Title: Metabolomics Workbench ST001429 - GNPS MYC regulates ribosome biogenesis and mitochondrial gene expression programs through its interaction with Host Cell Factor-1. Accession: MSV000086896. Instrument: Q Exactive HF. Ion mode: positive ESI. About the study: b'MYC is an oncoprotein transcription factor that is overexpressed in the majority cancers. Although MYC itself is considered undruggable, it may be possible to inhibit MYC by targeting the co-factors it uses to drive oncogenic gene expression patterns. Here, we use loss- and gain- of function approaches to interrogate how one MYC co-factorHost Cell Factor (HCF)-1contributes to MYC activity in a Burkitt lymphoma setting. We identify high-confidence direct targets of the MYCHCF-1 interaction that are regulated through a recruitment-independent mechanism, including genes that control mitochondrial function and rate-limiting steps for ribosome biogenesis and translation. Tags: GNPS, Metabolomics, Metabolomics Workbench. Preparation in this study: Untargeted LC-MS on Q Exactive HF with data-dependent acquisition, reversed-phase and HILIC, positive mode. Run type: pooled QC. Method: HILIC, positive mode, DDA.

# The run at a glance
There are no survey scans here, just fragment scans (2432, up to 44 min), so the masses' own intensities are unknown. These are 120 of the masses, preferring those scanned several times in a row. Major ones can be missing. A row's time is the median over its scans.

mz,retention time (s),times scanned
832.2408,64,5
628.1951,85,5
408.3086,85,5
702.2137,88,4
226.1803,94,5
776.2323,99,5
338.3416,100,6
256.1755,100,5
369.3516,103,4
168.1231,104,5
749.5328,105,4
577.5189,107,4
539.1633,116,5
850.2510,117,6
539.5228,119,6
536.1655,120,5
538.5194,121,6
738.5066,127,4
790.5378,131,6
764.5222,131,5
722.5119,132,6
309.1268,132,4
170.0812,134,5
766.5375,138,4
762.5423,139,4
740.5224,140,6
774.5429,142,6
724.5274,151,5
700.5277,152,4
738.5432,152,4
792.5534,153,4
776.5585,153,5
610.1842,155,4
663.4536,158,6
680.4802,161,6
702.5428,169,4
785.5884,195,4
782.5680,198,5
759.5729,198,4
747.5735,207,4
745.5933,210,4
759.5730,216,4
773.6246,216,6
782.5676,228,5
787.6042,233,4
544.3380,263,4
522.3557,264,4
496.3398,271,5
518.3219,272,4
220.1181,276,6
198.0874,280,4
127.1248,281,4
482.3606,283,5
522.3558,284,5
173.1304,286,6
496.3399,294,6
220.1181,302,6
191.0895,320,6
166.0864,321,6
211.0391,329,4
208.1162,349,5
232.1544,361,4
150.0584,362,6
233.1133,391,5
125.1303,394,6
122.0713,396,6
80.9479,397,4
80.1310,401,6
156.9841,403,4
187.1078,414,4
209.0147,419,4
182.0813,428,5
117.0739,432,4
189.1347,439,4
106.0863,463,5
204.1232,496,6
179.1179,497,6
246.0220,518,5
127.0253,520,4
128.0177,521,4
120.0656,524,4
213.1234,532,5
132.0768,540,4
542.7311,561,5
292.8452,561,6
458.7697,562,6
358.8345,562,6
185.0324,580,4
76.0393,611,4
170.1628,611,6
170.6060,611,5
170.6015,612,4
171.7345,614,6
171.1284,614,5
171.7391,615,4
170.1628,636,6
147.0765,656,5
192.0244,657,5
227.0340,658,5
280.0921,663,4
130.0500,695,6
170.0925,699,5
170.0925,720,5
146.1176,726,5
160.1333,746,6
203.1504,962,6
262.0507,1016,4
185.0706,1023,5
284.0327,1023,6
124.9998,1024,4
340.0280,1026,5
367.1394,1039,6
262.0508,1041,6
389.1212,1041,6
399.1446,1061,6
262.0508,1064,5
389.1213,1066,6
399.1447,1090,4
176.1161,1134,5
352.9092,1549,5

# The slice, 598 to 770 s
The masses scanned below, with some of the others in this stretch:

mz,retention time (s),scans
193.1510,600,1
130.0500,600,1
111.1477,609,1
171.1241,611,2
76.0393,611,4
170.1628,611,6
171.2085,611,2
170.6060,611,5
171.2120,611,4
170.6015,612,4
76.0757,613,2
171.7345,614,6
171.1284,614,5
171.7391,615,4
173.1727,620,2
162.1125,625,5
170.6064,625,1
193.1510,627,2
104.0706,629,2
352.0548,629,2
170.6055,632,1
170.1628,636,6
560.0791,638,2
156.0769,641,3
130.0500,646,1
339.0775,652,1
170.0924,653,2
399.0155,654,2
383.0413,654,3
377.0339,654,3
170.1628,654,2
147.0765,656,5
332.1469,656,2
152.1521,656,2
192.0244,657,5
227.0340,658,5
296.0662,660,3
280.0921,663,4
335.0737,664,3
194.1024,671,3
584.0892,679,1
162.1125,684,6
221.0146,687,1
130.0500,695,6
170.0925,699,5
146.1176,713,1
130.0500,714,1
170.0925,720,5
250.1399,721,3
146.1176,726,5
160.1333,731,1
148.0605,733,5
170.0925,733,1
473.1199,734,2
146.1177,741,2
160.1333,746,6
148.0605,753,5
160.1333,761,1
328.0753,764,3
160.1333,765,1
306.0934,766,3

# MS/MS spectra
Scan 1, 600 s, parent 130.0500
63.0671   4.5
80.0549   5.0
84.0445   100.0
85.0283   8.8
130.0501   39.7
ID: Ion formula C5H8NO3+; adduct and structure open.
Peak formulas, by exact mass:
  84.0445 = C4H6NO+ (CH2O2 lost)
  85.0283 = C4H5O2+ (CH3NO lost)
  130.0501 = C5H8NO3+ precursor

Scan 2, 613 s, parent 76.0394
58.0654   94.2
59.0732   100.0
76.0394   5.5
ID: Ion formula C2H6NO2+; adduct and structure open. Much of the strong signal is not assigned to this ion.

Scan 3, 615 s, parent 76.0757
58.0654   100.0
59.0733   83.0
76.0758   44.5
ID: [M+H]+ of C3H9NO, probably Trimethylamine N-oxide, C[N+](C)(C)[O-]. Likely class: Organonitrogen compounds.
Peak formulas, by exact mass:
  58.0654 = C3H8N+ (H2O lost)
  76.0758 = C3H10NO+ precursor
Chance of each structure for C3H9NO [M+H]+:
  77% Trimethylamine N-oxide, C[N+](C)(C)[O-]
  23% not listed

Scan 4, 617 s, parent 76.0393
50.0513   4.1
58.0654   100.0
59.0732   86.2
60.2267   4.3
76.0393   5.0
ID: Ion formula probably C2H6NO2+. Much of the strong signal is not assigned to this ion.

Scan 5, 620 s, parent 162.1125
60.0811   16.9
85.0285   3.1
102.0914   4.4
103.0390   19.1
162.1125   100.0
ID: Ion formula C7H16NO3+; adduct and structure open.
Peak formulas, by exact mass:
  60.0811 = C3H10N+
  85.0285 = C4H5O2+
  102.0914 = C5H12NO+ (C2H4O2 lost)
  103.0390 = C4H7O3+ (C3H9N lost)
  162.1125 = C7H16NO3+ precursor

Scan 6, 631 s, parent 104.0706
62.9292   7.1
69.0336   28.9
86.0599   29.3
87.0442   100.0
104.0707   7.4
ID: [M+H]+ of C4H9NO2, probably gamma-Aminobutyric acid, NCCCC(=O)O.
Peak formulas, by exact mass:
  69.0336 = C4H5O+ (H2O + NH3 lost)
  86.0599 = C4H8NO+ (H2O lost)
  87.0442 = C4H7O2+ (NH3 lost)
  104.0707 = C4H10NO2+ precursor
Chance of each structure for C4H9NO2 [M+H]+:
  75% gamma-Aminobutyric acid, NCCCC(=O)O
  25% not listed

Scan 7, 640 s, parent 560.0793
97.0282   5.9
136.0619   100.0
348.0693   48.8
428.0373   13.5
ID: Adenosine 5'-diphosphoribose, Nc1ncnc2c1ncn2C1OC(COP(=O)(O)OP(=O)(O)OCC(O)C(O)C(O)C=O)C(O)C1O or a close isomer (C15H23N5O14P2, [M+H]+). Likely class: Purine nucleotides.
Peak formulas, by exact mass:
  97.0282 = C5H5O2+
  136.0619 = C5H6N5+
  348.0693 = C9H19NO11P+
  428.0373 = C10H16N5O10P2+
Chance of each structure for C15H23N5O14P2 [M+H]+:
  13% Adenosine 5'-diphosphoribose, Nc1ncnc2c1ncn2C1OC(COP(=O)(O)OP(=O)(O)OCC2OC(O)C(O)C2O)C(O)C1O
  87% not listed

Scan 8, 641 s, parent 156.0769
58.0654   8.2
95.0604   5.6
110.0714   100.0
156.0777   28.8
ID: [M+H]+ of C6H9N3O2, probably histidine, NC(Cc1c[nH]cn1)C(=O)O. Likely class: Carboxylic acids and derivatives.
Peak formulas, by exact mass:
  58.0654 = C3H8N+ (C3H2N2O2 lost)
  95.0604 = C5H7N2+ (CH3NO2 lost)
  110.0714 = C5H8N3+ histidine immonium
  156.0777 = C6H10N3O2+ precursor
Chance of each structure for C6H9N3O2 [M+H]+:
  89% histidine, NC(Cc1c[nH]cn1)C(=O)O
  11% not listed

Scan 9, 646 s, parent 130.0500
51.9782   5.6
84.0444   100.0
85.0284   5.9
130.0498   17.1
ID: Ion formula C5H8NO3+; adduct and structure open.
Peak formulas, by exact mass:
  84.0444 = C4H6NO+ (CH2O2 lost)
  85.0284 = C4H5O2+ (CH3NO lost)
  130.0498 = C5H8NO3+ precursor
Chance of each structure:
  27% glutamic acid, NC(CCC(=O)O)C(=O)O as [M+H-H2O]+
  3% Pyroglutamic acid, O=C1CCC(C(=O)O)N1 as [M+H]+
  70% not listed

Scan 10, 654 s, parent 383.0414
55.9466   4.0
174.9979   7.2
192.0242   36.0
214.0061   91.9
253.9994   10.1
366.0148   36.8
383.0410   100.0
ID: Neutral losses: NH3 to 366.0148, C5H7NO3 to 253.9994.

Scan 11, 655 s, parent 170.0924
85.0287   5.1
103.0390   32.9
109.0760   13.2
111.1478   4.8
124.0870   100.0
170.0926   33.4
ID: C7H12N3O2+; most likely C7H11N3O2 as [M+H]+. No structure assigned.
Peak formulas, by exact mass:
  85.0287 = C4H5O2+ (C3H7N3 lost)
  109.0760 = C6H9N2+ (CH3NO2 lost)
  124.0870 = C6H10N3+ (CH2O2 lost)
  170.0926 = C7H12N3O2+ precursor

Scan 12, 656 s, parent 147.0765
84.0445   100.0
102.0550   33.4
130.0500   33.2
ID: Level 2: Glutamine | C5H10N2O3 | [M+H]+ | N=C(O)CCC(N)C(=O)O Regioisomers cannot be ruled out by MS2.
Peak formulas, by exact mass:
  84.0445 = C4H6NO+ (CH5NO2 lost)
  102.0550 = C4H8NO2+ (CH3NO lost)
  130.0500 = C5H8NO3+ (NH3 lost)

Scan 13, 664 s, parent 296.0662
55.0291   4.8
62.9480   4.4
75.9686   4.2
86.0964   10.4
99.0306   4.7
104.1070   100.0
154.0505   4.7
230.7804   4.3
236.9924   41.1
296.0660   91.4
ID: [M+K]+ of C8H20NO6P: Glycero-3-phosphocholine, C[N+](C)(C)CCOP(=O)([O-])OCC(O)CO.
Peak formulas, by exact mass:
  86.0964 = C5H12N+
  104.1070 = C5H14NO+ choline
  154.0505 = C7H8NO3+
  236.9924 = C5H11KO6P+ (C3H9N lost)
  296.0660 = C8H20KNO6P+ precursor
Chance of each structure for C8H20NO6P [M+K]+:
  94% Glycero-3-phosphocholine, C[N+](C)(C)CCOP(=O)([O-])OCC(O)CO
  6% not listed

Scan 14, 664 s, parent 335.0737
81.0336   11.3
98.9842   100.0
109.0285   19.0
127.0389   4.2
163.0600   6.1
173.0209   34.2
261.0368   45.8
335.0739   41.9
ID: C9H20O11P+; most likely C9H19O11P as [M+H]+. No structure assigned.
Peak formulas, by exact mass:
  81.0336 = C5H5O+
  98.9842 = H4O4P+
  109.0285 = C6H5O2+
  127.0389 = C6H7O3+
  163.0600 = C6H11O5+
  173.0209 = C3H10O6P+
  261.0368 = C6H14O9P+ (C3H6O2 lost)
  335.0739 = C9H20O11P+ precursor
Chance of each structure for C9H19O11P [M+H]+:
  39% Glycerylphosphoinositol, O=P(O)(OCC(O)CO)OC1C(O)C(O)C(O)C(O)C1O
  4% O=P(O)(OCC(O)CO)OC1OC(CO)C(O)C(O)C1O
  3% O=P(O)(OC(CO)CO)OC1C(O)C(O)C(O)C(O)C1O (in silico)
  54% not listed

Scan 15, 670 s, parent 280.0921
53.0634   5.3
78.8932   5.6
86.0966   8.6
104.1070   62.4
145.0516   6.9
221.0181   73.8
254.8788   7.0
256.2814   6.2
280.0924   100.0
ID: Elutes with scan 13, and together they fit one molecule, C8H20NO6P, as [M+K]+ there and [M+Na]+ here. [M+Na]+ of C8H20NO6P: Glycero-3-phosphocholine, C[N+](C)(C)CCOP(=O)([O-])OCC(O)CO.
Peak formulas, by exact mass:
  86.0966 = C5H12N+
  104.1070 = C5H14NO+ choline
  221.0181 = C5H11NaO6P+ (C3H9N lost)
  280.0924 = C8H20NNaO6P+ precursor
Chance of each structure for C8H20NO6P [M+Na]+:
  96% Glycero-3-phosphocholine, C[N+](C)(C)CCOP(=O)([O-])OCC(O)CO
  4% not listed

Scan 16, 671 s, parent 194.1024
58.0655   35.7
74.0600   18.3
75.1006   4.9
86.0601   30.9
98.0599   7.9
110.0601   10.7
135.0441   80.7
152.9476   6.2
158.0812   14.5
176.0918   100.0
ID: C7H16NO5+; most likely C7H15NO5 as [M+H]+. No structure assigned. Likely class: Organooxygen compounds.
Peak formulas, by exact mass:
  58.0655 = C3H8N+
  74.0600 = C3H8NO+
  86.0601 = C4H8NO+
  98.0599 = C5H8NO+
  110.0601 = C6H8NO+
  158.0812 = C7H12NO3+ (2 H2O lost)
  176.0918 = C7H14NO4+ (H2O lost)
Chance of each structure for C7H15NO5 [M+H]+:
  24% N-Methylglucosamine, CNC(C=O)C(O)C(O)C(O)CO
  3% RefChem:934833, CNC1C(O)OC(CO)C(O)C1O
  73% not listed

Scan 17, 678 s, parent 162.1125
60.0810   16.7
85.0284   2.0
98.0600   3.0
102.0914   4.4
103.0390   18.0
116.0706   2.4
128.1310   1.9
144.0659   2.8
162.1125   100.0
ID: Ion formula C7H16NO3+; adduct and structure open.
Peak formulas, by exact mass:
  60.0810 = C3H10N+
  85.0284 = C4H5O2+
  98.0600 = C5H8NO+
  102.0914 = C5H12NO+ (C2H4O2 lost)
  103.0390 = C4H7O3+ (C3H9N lost)
  116.0706 = C5H10NO2+ (C2H6O lost)
  162.1125 = C7H16NO3+ precursor

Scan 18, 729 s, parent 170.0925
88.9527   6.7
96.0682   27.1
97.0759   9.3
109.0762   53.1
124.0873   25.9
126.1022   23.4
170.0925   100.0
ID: C7H11N3O2, seen as [M+H]+. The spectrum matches 3-methylhistidine, Cn1cncc1CC(N)C(=O)O (MSI level 2).
Peak formulas, by exact mass:
  97.0759 = C5H9N2+ (C2H3NO2 lost)
  109.0762 = C6H9N2+ (CH3NO2 lost)
  124.0873 = C6H10N3+ (CH2O2 lost)
  126.1022 = C6H12N3+ (CO2 lost)
  170.0925 = C7H12N3O2+ precursor

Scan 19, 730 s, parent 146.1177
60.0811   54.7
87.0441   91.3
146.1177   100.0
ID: Ion formula C7H16NO2+; adduct and structure open.
Peak formulas, by exact mass:
  60.0811 = C3H10N+ (C4H6O2 lost)
  87.0441 = C4H7O2+ (C3H9N lost)
  146.1177 = C7H16NO2+ precursor

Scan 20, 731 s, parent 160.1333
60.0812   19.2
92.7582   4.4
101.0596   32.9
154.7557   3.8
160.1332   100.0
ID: Ion formula C8H18NO2+; adduct and structure open.
Peak formulas, by exact mass:
  60.0812 = C3H10N+
  101.0596 = C5H9O2+ (C3H9N lost)
  160.1332 = C8H18NO2+ precursor

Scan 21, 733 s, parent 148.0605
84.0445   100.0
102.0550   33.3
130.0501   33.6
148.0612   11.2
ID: [M+H]+ of C5H9NO4: glutamic acid, NC(CCC(=O)O)C(=O)O.
Peak formulas, by exact mass:
  84.0445 = C4H6NO+ (CH2O2 + H2O lost)
  102.0550 = C4H8NO2+ (CH2O2 lost)
  130.0501 = C5H8NO3+ (H2O lost)
  148.0612 = C5H10NO4+ precursor
Chance of each structure for C5H9NO4 [M+H]+:
  94% glutamic acid, NC(CCC(=O)O)C(=O)O
  6% not listed

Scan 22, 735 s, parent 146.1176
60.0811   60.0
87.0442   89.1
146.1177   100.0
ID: Ion formula C7H16NO2+; adduct and structure open.
Peak formulas, by exact mass:
  60.0811 = C3H10N+ (C4H6O2 lost)
  87.0442 = C4H7O2+ (C3H9N lost)
  146.1177 = C7H16NO2+ precursor

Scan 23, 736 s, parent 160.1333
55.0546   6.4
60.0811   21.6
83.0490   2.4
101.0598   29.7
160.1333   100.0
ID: Ion formula C8H18NO2+; adduct and structure open.
Peak formulas, by exact mass:
  55.0546 = C4H7+
  60.0811 = C3H10N+
  83.0490 = C5H7O+
  101.0598 = C5H9O2+ (C3H9N lost)
  160.1333 = C8H18NO2+ precursor

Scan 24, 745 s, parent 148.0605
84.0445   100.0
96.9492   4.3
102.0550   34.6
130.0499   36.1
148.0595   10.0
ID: [M+H]+ of C5H9NO4: glutamic acid, NC(CCC(=O)O)C(=O)O.
Peak formulas, by exact mass:
  84.0445 = C4H6NO+ (CH2O2 + H2O lost)
  102.0550 = C4H8NO2+ (CH2O2 lost)
  130.0499 = C5H8NO3+ (H2O lost)
  148.0595 = C5H10NO4+ precursor
Chance of each structure for C5H9NO4 [M+H]+:
  93% glutamic acid, NC(CCC(=O)O)C(=O)O
  7% not listed

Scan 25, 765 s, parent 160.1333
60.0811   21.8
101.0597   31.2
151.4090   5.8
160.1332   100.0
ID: Ion formula C8H18NO2+; adduct and structure open.
Peak formulas, by exact mass:
  60.0811 = C3H10N+
  101.0597 = C5H9O2+ (C3H9N lost)
  160.1332 = C8H18NO2+ precursor

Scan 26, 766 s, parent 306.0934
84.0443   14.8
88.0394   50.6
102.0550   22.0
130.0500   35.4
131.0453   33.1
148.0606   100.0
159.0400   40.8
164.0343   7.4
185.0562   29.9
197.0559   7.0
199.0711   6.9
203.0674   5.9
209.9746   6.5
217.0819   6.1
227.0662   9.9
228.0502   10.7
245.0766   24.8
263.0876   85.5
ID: C10H16N3O8+; most likely C10H15N3O8 as [M+H]+. No structure assigned.
Peak formulas, by exact mass:
  84.0443 = C4H6NO+
  88.0394 = C3H6NO2+
  102.0550 = C4H8NO2+
  130.0500 = C5H8NO3+
  131.0453 = C4H7N2O3+
  148.0606 = C5H10NO4+
  159.0400 = C5H7N2O4+
  164.0343 = C8H6NO3+
  185.0562 = C7H9N2O4+
  197.0559 = C8H9N2O4+
  199.0711 = C8H11N2O4+
  217.0819 = C8H13N2O5+ (C2H3NO3 lost)
  227.0662 = C9H11N2O5+ (CH5NO3 lost)
  228.0502 = C9H10NO6+ (CH6N2O2 lost)
  245.0766 = C9H13N2O6+ (CH3NO2 lost)
  263.0876 = C9H15N2O7+ (HNCO lost)
Chance of each structure for C10H15N3O8 [M+H]+:
  23% NC(=O)NC(CC(=O)O)C(=O)NC(CCC(=O)O)C(=O)O (in silico)
  77% not listed

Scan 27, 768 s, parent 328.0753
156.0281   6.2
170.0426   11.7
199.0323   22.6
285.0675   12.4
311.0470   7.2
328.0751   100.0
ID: Comes out with scan 26, and together they fit one molecule, C10H15N3O8, as [M+H]+ there and [M+Na]+ here. So this ion is probably C10H15N3NaO8+.
Peak formulas, by exact mass:
  170.0426 = C5H9NNaO4+
  199.0323 = C5H8N2NaO5+
  328.0751 = C10H15N3NaO8+ precursor

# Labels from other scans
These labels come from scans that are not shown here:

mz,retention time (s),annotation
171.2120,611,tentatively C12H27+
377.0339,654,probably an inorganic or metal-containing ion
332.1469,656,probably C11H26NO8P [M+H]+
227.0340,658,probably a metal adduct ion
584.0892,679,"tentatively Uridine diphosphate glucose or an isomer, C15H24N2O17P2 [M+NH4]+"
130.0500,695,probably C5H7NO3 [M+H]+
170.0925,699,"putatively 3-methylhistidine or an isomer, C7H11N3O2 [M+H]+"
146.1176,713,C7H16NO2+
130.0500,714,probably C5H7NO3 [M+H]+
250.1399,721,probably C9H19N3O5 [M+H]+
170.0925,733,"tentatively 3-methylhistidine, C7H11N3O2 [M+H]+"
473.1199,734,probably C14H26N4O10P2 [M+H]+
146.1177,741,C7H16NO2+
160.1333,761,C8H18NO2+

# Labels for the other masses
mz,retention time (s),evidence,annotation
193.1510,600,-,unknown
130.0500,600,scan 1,C5H8NO3+
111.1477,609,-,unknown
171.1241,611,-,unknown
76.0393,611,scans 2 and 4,probably C2H6NO2+ (the spectrum may be mixed)
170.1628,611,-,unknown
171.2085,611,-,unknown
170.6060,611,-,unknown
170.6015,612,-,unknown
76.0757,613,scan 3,"likely Trimethylamine N-oxide, C3H9NO [M+H]+"
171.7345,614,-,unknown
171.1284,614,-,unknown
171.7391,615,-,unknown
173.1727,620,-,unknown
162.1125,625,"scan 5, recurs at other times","C7H16NO3+ (perhaps background, or a peak's tail)"
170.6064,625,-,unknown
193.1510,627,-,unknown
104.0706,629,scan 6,"likely gamma-Aminobutyric acid, C4H9NO2 [M+H]+"
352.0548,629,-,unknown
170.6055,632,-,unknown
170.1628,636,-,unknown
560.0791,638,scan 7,"Adenosine 5'-diphosphoribose or an isomer, C15H23N5O14P2 [M+H]+"
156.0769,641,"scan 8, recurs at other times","likely histidine, C6H9N3O2 [M+H]+ (perhaps background, or a peak's tail)"
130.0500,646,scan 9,C5H8NO3+
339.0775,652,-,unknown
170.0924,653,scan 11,probably C7H11N3O2 [M+H]+
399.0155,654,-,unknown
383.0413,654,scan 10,unknown
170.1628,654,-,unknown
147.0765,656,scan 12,"putatively Glutamine, C5H10N2O3 [M+H]+"
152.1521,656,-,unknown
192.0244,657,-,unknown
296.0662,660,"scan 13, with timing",probably [M+K]+ of the molecule that gives 280.0921 (Glycero-3-phosphocholine)
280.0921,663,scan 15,"Glycero-3-phosphocholine, C8H20NO6P [M+Na]+"
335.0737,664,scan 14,probably C9H19O11P [M+H]+
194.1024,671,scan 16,probably C7H15NO5 [M+H]+
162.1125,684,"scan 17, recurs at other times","C7H16NO3+ (perhaps background, or a peak's tail)"
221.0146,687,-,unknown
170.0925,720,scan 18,"putatively 3-methylhistidine, C7H11N3O2 [M+H]+"
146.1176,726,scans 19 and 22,C7H16NO2+
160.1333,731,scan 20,C8H18NO2+
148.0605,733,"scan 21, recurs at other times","glutamic acid, C5H9NO4 [M+H]+ (perhaps background, or a peak's tail)"
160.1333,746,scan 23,C8H18NO2+
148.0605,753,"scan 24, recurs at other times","glutamic acid, C5H9NO4 [M+H]+ (perhaps background, or a peak's tail)"
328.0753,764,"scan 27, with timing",probably [M+Na]+ of the molecule that gives 306.0934 (C10H15N3O8)
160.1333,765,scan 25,C8H18NO2+
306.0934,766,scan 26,probably C10H15N3O8 [M+H]+

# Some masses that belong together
- At 663 s, 2 masses probably come from one molecule, Glycero-3-phosphocholine (C8H20NO6P): 280.0921 [M+Na]+ and 296.0662 [M+K]+.
- At 766 s, 2 masses probably come from one molecule, C10H15N3O8: 306.0934 [M+H]+ and 328.0753 [M+Na]+.